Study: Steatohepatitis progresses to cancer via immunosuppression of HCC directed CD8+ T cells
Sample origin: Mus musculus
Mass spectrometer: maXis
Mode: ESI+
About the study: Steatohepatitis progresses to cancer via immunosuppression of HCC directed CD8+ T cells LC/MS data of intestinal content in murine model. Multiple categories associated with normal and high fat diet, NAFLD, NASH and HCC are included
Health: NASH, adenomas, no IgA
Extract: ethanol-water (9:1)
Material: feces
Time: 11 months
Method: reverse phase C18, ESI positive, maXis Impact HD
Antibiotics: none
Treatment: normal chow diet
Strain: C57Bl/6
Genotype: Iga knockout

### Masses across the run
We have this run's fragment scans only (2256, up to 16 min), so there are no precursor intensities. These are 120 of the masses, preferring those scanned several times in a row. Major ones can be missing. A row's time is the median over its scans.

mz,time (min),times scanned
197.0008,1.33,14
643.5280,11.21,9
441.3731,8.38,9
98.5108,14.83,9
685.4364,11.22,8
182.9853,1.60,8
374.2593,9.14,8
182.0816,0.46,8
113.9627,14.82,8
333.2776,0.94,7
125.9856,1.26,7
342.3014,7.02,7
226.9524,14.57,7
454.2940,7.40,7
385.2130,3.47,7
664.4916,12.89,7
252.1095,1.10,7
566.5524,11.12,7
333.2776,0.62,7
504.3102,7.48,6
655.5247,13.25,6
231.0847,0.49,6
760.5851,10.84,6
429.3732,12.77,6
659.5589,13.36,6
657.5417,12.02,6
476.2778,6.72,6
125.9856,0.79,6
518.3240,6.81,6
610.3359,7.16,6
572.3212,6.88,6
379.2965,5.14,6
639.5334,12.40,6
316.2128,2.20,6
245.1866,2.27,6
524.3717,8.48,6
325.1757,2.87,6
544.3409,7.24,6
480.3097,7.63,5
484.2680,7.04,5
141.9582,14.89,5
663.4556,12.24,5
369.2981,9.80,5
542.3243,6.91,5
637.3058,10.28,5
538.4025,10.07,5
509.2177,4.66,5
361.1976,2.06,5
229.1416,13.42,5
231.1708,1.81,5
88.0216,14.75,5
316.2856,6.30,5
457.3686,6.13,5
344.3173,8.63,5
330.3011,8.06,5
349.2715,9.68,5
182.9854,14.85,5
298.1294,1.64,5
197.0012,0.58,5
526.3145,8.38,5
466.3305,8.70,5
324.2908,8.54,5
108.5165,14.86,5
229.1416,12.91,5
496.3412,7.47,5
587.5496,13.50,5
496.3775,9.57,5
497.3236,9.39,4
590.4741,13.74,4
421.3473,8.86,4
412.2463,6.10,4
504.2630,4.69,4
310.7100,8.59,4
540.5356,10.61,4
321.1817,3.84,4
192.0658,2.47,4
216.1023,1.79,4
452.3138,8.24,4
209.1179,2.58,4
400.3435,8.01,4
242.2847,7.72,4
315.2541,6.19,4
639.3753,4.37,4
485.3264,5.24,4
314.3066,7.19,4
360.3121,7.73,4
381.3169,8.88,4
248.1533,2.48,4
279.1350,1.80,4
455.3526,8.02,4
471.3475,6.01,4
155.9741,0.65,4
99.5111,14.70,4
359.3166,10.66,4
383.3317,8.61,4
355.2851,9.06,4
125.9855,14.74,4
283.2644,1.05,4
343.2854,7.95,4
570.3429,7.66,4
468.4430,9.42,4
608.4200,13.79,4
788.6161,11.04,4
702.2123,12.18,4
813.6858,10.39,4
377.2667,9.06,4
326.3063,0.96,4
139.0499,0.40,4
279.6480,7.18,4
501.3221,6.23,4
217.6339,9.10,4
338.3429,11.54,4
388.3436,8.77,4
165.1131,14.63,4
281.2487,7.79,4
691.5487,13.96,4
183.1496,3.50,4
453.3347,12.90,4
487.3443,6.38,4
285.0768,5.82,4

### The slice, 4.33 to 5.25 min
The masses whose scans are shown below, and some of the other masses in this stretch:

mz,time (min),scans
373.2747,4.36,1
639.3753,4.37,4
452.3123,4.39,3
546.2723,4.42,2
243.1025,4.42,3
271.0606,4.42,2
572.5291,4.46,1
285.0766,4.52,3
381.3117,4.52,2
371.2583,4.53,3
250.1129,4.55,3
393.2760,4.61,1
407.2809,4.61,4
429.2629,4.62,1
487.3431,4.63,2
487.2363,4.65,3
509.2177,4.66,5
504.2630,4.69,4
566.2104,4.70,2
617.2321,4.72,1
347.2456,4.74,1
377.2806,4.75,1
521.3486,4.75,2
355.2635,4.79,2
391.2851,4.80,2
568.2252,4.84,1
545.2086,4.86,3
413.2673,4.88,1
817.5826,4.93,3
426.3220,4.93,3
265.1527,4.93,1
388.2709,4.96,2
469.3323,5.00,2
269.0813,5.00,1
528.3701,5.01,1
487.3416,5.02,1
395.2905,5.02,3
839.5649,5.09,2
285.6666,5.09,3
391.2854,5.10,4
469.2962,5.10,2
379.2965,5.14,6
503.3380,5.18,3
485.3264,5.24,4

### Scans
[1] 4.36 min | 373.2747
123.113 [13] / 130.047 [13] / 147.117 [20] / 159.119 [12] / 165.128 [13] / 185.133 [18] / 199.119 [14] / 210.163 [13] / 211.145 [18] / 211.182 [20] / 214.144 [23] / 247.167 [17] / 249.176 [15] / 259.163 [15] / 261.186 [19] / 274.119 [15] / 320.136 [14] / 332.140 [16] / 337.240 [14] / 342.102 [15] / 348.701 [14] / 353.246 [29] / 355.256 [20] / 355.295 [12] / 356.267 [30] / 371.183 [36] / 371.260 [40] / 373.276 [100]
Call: Tentative composition C24H37O3+. Much of the strong signal is not assigned to this ion.

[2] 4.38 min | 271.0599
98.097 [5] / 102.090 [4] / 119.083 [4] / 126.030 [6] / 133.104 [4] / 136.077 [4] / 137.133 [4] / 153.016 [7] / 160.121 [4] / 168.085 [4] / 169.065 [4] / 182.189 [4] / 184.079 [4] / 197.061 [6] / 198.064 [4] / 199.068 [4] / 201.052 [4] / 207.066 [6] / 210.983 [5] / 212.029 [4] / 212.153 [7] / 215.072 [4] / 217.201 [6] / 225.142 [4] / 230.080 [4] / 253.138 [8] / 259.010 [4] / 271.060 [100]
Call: Tentative composition C15H11O5+.

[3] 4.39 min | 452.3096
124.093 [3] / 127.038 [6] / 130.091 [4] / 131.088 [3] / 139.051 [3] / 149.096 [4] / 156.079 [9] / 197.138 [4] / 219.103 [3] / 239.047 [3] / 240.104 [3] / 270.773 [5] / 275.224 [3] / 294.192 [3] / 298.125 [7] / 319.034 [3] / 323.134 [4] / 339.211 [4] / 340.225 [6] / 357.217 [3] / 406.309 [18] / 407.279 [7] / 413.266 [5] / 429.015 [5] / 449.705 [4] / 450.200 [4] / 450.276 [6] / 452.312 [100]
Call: Tentative composition C24H42N3O5+. A better scan would help confirm this.

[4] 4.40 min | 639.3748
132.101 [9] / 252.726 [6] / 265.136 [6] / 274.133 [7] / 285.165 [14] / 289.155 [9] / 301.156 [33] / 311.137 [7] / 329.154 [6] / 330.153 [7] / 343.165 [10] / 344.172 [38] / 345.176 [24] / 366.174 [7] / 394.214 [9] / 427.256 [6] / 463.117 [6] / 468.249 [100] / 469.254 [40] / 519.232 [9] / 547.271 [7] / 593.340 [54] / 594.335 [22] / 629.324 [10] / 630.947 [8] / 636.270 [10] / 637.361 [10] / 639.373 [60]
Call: C35H51N4O7+; most likely C35H50N4O7 as [M+H]+. No structure assigned. Class: Tetrapyrroles and derivatives.
Peaks:
  m/z 132.101 C6H14NO2+
  m/z 274.133 C18H16N3+
  m/z 289.155 C16H21N2O3+
  m/z 301.156 C17H21N2O3+
  m/z 329.154 C23H21O2+
  m/z 330.153 C15H24NO7+
  m/z 343.165 C19H23N2O4+
  m/z 345.176 C14H25N4O6+
  m/z 394.214 C23H28N3O3+
  m/z 468.249 C26H34N3O5+
  m/z 639.373 C35H51N4O7+ (precursor)

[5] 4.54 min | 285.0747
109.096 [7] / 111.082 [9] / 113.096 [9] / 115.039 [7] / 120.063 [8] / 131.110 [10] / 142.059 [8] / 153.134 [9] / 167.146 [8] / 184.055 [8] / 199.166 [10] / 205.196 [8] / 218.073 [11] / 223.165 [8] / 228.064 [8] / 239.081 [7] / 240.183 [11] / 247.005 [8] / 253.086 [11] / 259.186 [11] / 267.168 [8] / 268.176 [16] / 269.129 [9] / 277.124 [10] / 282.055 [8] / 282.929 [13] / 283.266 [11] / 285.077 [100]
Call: Tentative composition C16H13O5+. A better scan would help confirm this.

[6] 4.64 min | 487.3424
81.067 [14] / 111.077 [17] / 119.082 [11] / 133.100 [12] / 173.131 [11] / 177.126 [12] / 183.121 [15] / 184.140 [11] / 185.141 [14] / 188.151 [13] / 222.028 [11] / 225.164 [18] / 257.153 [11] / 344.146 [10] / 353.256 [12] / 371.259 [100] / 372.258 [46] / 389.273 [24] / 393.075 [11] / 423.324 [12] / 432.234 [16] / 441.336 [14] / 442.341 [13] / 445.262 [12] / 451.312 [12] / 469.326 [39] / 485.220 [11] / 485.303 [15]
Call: The ion is C30H47O5+.

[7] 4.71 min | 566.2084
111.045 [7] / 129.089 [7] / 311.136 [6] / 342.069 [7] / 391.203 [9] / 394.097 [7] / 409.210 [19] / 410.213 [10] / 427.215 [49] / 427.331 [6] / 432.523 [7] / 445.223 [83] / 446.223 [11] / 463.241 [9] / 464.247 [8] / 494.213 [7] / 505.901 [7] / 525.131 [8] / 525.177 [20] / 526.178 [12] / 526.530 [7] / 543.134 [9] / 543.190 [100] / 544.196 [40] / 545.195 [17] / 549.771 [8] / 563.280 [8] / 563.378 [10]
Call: Small ions: 111.045 C6H7O2+. No formula scored well. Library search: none.

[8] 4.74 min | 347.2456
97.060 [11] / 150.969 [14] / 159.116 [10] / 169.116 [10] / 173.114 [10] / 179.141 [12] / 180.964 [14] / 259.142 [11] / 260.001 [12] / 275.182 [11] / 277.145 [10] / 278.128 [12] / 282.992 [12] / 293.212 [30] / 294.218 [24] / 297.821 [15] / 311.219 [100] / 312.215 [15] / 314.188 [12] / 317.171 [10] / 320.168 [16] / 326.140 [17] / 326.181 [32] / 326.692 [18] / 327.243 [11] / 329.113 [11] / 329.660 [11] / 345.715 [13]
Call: Tentative composition C18H35O6+. A better scan would help confirm this. Much of the strong signal is not assigned to this ion.

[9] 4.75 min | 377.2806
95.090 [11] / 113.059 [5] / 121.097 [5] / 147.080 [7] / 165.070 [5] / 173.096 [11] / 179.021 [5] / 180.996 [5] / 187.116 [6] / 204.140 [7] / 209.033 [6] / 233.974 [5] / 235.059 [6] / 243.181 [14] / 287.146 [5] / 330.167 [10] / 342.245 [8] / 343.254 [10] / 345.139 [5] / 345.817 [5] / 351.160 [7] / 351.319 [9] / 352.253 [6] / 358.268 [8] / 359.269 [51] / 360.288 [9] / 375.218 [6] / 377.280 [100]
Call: C22H37N2O3+; most likely C22H36N2O3 as [M+H]+. No structure assigned.

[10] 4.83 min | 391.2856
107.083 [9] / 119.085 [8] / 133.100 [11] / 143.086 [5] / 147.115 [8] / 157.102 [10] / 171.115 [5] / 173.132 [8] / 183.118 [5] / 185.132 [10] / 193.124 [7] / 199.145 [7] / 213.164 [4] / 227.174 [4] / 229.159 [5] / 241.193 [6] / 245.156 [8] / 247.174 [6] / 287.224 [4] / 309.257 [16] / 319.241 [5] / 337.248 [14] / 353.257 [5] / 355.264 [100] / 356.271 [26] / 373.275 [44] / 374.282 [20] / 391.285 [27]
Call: The ion is C24H39O4+. Class: Steroids and steroid derivatives.
Peaks:
  m/z 119.085 C9H11+
  m/z 143.086 C11H11+
  m/z 157.102 C12H13+
  m/z 173.132 C13H17+
  m/z 185.132 C14H17+
  m/z 213.164 C16H21+
  m/z 229.159 C16H21O+
  m/z 309.257 C23H33+
  m/z 319.241 C24H31+
  m/z 355.264 C24H35O2+
  m/z 356.271 C24H36O2+•
  m/z 373.275 C24H37O3+
  m/z 374.282 C24H38O3+•
  m/z 391.285 C24H39O4+ (precursor)

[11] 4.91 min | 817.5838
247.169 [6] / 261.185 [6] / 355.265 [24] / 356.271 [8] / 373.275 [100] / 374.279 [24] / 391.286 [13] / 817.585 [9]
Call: The ion is C48H81O10+. Class: Steroids and steroid derivatives.
Peaks:
  m/z 247.169 C16H23O2+
  m/z 261.185 C17H25O2+
  m/z 355.265 C24H35O2+
  m/z 373.275 C24H37O3+
  m/z 391.286 C24H39O4+
  m/z 817.585 C48H81O10+ (precursor)

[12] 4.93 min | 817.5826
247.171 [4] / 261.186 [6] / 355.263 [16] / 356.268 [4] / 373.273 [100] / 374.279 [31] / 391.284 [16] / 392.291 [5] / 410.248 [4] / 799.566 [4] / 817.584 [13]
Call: The ion is C48H81O10+. Class: Steroids and steroid derivatives.
Peaks:
  m/z 261.186 C17H25O2+
  m/z 355.263 C24H35O2+
  m/z 373.273 C24H37O3+
  m/z 391.284 C24H39O4+
  m/z 799.566 C48H79O9+
  m/z 817.584 C48H81O10+ (precursor)

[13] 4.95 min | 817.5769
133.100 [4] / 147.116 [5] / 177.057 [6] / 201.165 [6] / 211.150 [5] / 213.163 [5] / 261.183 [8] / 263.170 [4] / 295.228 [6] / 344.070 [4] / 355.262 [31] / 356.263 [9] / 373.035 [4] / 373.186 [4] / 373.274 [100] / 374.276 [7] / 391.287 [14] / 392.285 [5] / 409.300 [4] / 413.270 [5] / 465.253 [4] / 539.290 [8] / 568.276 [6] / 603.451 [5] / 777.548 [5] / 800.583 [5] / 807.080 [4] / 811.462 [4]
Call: Tentative composition C48H81O10+. A better scan would help confirm this.
Peaks:
  m/z 147.116 C11H15+
  m/z 201.165 C15H21+
  m/z 213.163 C16H21+
  m/z 261.183 C17H25O2+
  m/z 295.228 C18H31O3+
  m/z 355.262 C24H35O2+
  m/z 373.186 C18H29O8+
  m/z 373.274 C24H37O3+
  m/z 391.287 C24H39O4+
  m/z 413.270 C26H37O4+
  m/z 603.451 C33H63O9+
  m/z 777.548 C45H77O10+

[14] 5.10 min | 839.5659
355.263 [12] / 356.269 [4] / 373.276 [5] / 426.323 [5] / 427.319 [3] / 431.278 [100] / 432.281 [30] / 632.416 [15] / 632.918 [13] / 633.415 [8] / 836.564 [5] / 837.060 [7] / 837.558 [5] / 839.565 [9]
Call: The ion is C48H80NaO10+. Class: Steroids and steroid derivatives.
Peaks:
  m/z 373.276 C24H37O3+
  m/z 633.415 C38H58NaO6+
  m/z 839.565 C48H80NaO10+ (precursor)

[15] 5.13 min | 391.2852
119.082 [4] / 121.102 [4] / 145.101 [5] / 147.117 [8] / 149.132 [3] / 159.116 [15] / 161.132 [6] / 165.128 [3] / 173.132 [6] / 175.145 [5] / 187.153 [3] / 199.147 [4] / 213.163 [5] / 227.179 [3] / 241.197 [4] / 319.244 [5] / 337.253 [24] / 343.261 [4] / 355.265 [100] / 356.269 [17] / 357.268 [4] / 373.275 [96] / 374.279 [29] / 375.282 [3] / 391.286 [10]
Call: [M+H-H2O]+ of C24H40O5. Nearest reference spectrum cholic acid, C1CC(O)CC2CC(O)C3C(CC(O)C4(C)C(C(C)CCC(=O)O)CCC34)C12C; the fit is partial, so an isomer is as likely. Class: Lipids and lipid-like molecules > Steroids and steroid derivatives.
Peaks:
  m/z 145.101 C11H13+
  m/z 147.117 C11H15+
  m/z 149.132 C11H17+
  m/z 159.116 C12H15+
  m/z 161.132 C12H17+
  m/z 173.132 C13H17+
  m/z 199.147 C15H19+
  m/z 213.163 C16H21+
  m/z 227.179 C17H23+
  m/z 241.197 C18H25+
  m/z 319.244 C24H31+
  m/z 337.253 C24H33O+
  m/z 355.265 C24H35O2+
  m/z 373.275 C24H37O3+
  m/z 391.286 C24H39O4+ (precursor)

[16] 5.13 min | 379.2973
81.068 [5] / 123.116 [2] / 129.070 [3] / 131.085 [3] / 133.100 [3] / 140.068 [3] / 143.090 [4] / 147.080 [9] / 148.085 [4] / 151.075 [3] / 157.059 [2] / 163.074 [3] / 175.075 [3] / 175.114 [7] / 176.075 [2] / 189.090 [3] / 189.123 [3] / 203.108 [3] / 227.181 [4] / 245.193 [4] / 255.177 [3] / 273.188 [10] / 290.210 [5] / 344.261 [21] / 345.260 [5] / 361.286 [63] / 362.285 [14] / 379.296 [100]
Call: Tentative composition C22H39N2O3+. A better scan would help confirm this.
Peaks:
  m/z 129.070 C10H9+
  m/z 131.085 C10H11+
  m/z 133.100 C10H13+
  m/z 147.080 C10H11O+
  m/z 151.075 C9H11O2+
  m/z 163.074 C10H11O2+
  m/z 189.090 C12H13O2+
  m/z 189.123 C8H17N2O3+
  m/z 203.108 C13H15O2+
  m/z 290.210 C18H28NO2+
  m/z 361.286 C22H37N2O2+
  m/z 379.296 C22H39N2O3+ (precursor)

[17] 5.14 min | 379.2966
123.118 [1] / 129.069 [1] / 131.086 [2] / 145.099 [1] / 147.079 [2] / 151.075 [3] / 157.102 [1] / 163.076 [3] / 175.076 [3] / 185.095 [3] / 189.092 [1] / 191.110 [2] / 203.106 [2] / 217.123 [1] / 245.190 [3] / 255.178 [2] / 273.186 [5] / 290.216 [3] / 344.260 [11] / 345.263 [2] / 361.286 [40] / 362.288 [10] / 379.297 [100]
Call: C22H39N2O3+; most likely C22H38N2O3 as [M+H]+. No structure assigned.
Peaks:
  m/z 147.079 C10H11O+
  m/z 151.075 C9H11O2+
  m/z 163.076 C10H11O2+
  m/z 175.076 C11H11O2+
  m/z 185.095 C13H13O+
  m/z 203.106 C13H15O2+
  m/z 245.190 C17H25O+
  m/z 344.260 C22H34NO2+
  m/z 361.286 C22H37N2O2+
  m/z 379.297 C22H39N2O3+ (precursor)

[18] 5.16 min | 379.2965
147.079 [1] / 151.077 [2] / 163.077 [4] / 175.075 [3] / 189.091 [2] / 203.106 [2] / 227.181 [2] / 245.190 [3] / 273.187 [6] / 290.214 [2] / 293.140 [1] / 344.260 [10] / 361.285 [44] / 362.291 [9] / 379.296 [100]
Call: C22H39N2O3+; most likely C22H38N2O3 as [M+H]+. No structure assigned.
Peaks:
  m/z 175.075 C11H11O2+
  m/z 189.091 C12H13O2+
  m/z 245.190 C17H25O+
  m/z 344.260 C22H34NO2+
  m/z 361.285 C22H37N2O2+
  m/z 379.296 C22H39N2O3+ (precursor)

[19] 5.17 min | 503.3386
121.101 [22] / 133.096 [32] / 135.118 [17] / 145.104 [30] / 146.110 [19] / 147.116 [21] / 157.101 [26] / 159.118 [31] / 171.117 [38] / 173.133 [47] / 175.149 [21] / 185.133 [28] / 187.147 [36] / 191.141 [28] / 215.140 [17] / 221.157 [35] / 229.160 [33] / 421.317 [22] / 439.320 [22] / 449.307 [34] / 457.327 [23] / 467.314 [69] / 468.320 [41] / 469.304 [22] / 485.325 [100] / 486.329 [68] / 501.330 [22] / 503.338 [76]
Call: C30H47O6+; most likely C30H46O6 as [M+H]+. No structure assigned.
Peaks:
  m/z 121.101 C9H13+
  m/z 135.118 C10H15+
  m/z 147.116 C11H15+
  m/z 157.101 C12H13+
  m/z 159.118 C12H15+
  m/z 171.117 C13H15+
  m/z 173.133 C13H17+
  m/z 175.149 C13H19+
  m/z 185.133 C14H17+
  m/z 187.147 C14H19+
  m/z 229.160 C16H21O+
  m/z 439.320 C29H43O3+
  m/z 449.307 C30H41O3+
  m/z 467.314 C30H43O4+
  m/z 485.325 C30H45O5+
  m/z 503.338 C30H47O6+ (precursor)

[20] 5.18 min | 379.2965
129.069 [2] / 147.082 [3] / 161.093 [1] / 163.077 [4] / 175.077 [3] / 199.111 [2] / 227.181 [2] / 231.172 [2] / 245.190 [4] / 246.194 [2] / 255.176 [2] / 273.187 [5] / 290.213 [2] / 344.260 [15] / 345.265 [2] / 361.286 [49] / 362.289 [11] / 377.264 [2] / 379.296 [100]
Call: C22H39N2O3+; most likely C22H38N2O3 as [M+H]+. No structure assigned.
Peaks:
  m/z 245.190 C17H25O+
  m/z 344.260 C22H34NO2+
  m/z 361.286 C22H37N2O2+
  m/z 379.296 C22H39N2O3+ (precursor)

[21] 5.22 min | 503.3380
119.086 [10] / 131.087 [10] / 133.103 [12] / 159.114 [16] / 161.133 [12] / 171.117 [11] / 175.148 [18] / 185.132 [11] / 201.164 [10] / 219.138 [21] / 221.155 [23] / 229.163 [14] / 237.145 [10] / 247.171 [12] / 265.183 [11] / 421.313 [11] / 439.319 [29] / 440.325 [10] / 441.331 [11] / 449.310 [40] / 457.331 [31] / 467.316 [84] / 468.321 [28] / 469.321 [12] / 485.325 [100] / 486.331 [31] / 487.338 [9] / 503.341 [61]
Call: Precursor loses H2O to 485.325, 2 H2O to 467.316, CH2O2 to 457.331, CH2O2 + H2O to 439.319. Small ions: 171.117 C13H15+, 161.133 C12H17+, 119.086 C9H11+. No formula scored well. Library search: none.

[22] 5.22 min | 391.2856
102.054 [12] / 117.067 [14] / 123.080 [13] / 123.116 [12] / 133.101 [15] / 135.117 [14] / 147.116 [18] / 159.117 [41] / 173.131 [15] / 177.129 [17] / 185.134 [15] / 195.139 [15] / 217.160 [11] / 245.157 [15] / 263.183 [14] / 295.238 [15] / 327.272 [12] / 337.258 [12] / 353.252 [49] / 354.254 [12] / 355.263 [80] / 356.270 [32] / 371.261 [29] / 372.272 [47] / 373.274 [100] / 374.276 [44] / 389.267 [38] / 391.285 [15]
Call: The ion is C24H39O4+.

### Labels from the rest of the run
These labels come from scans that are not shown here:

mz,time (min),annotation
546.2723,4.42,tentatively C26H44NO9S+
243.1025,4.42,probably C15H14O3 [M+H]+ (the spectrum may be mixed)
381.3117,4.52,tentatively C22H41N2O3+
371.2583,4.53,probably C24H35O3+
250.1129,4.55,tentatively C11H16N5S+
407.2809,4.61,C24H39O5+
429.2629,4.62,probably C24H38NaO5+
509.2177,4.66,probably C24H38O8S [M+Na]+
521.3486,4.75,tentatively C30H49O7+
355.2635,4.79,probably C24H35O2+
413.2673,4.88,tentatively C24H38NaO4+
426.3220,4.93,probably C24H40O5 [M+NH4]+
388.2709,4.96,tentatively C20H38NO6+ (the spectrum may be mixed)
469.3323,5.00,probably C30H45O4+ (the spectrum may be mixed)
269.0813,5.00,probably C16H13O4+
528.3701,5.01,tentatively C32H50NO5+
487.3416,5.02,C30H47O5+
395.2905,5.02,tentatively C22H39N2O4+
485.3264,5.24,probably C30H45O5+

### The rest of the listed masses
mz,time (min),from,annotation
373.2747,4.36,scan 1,tentatively C24H37O3+ (the spectrum may be mixed)
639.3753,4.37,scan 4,probably C35H50N4O7 [M+H]+
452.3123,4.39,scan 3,tentatively C24H42N3O5+
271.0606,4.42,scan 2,tentatively C15H11O5+
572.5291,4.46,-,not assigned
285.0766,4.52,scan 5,tentatively C16H13O5+
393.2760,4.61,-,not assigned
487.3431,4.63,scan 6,probably C30H47O5+
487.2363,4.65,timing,probably [M+H]+ of the molecule that gives 509.2177 (C24H38O8S)
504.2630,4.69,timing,probably [M+NH4]+ of the molecule that gives 509.2177 (C24H38O8S)
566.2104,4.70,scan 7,not assigned
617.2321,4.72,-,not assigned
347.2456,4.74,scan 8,tentatively C18H35O6+ (the spectrum may be mixed)
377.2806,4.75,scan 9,probably C22H36N2O3 [M+H]+
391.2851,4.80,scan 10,C24H39O4+
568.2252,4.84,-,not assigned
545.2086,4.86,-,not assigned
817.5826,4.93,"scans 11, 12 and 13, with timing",probably [2M+H]+ of the molecule that gives 426.3220 (C24H40O5)
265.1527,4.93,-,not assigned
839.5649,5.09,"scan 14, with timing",probably [2M+Na]+ of the molecule that gives 391.2854 (tentatively cholic acid or an isomer)
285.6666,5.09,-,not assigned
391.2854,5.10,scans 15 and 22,"tentatively cholic acid or an isomer, C24H40O5 [M+H-H2O]+"
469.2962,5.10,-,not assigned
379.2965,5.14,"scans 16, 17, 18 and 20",probably C22H38N2O3 [M+H]+
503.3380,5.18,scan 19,probably C30H46O6 [M+H]+

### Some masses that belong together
- At 4.66 min, 3 masses probably come from one molecule, C24H38O8S: 509.2177 [M+Na]+, 487.2363 [M+H]+ and 504.2630 [M+NH4]+.
- At 4.93 min, 2 masses probably come from one molecule, C24H40O5: 426.3220 [M+NH4]+ and 817.5826 [2M+H]+.
- At 5.10 min, 2 masses probably come from one molecule, tentatively cholic acid or an isomer (C24H40O5): 391.2854 [M+H-H2O]+ and 839.5649 [2M+Na]+.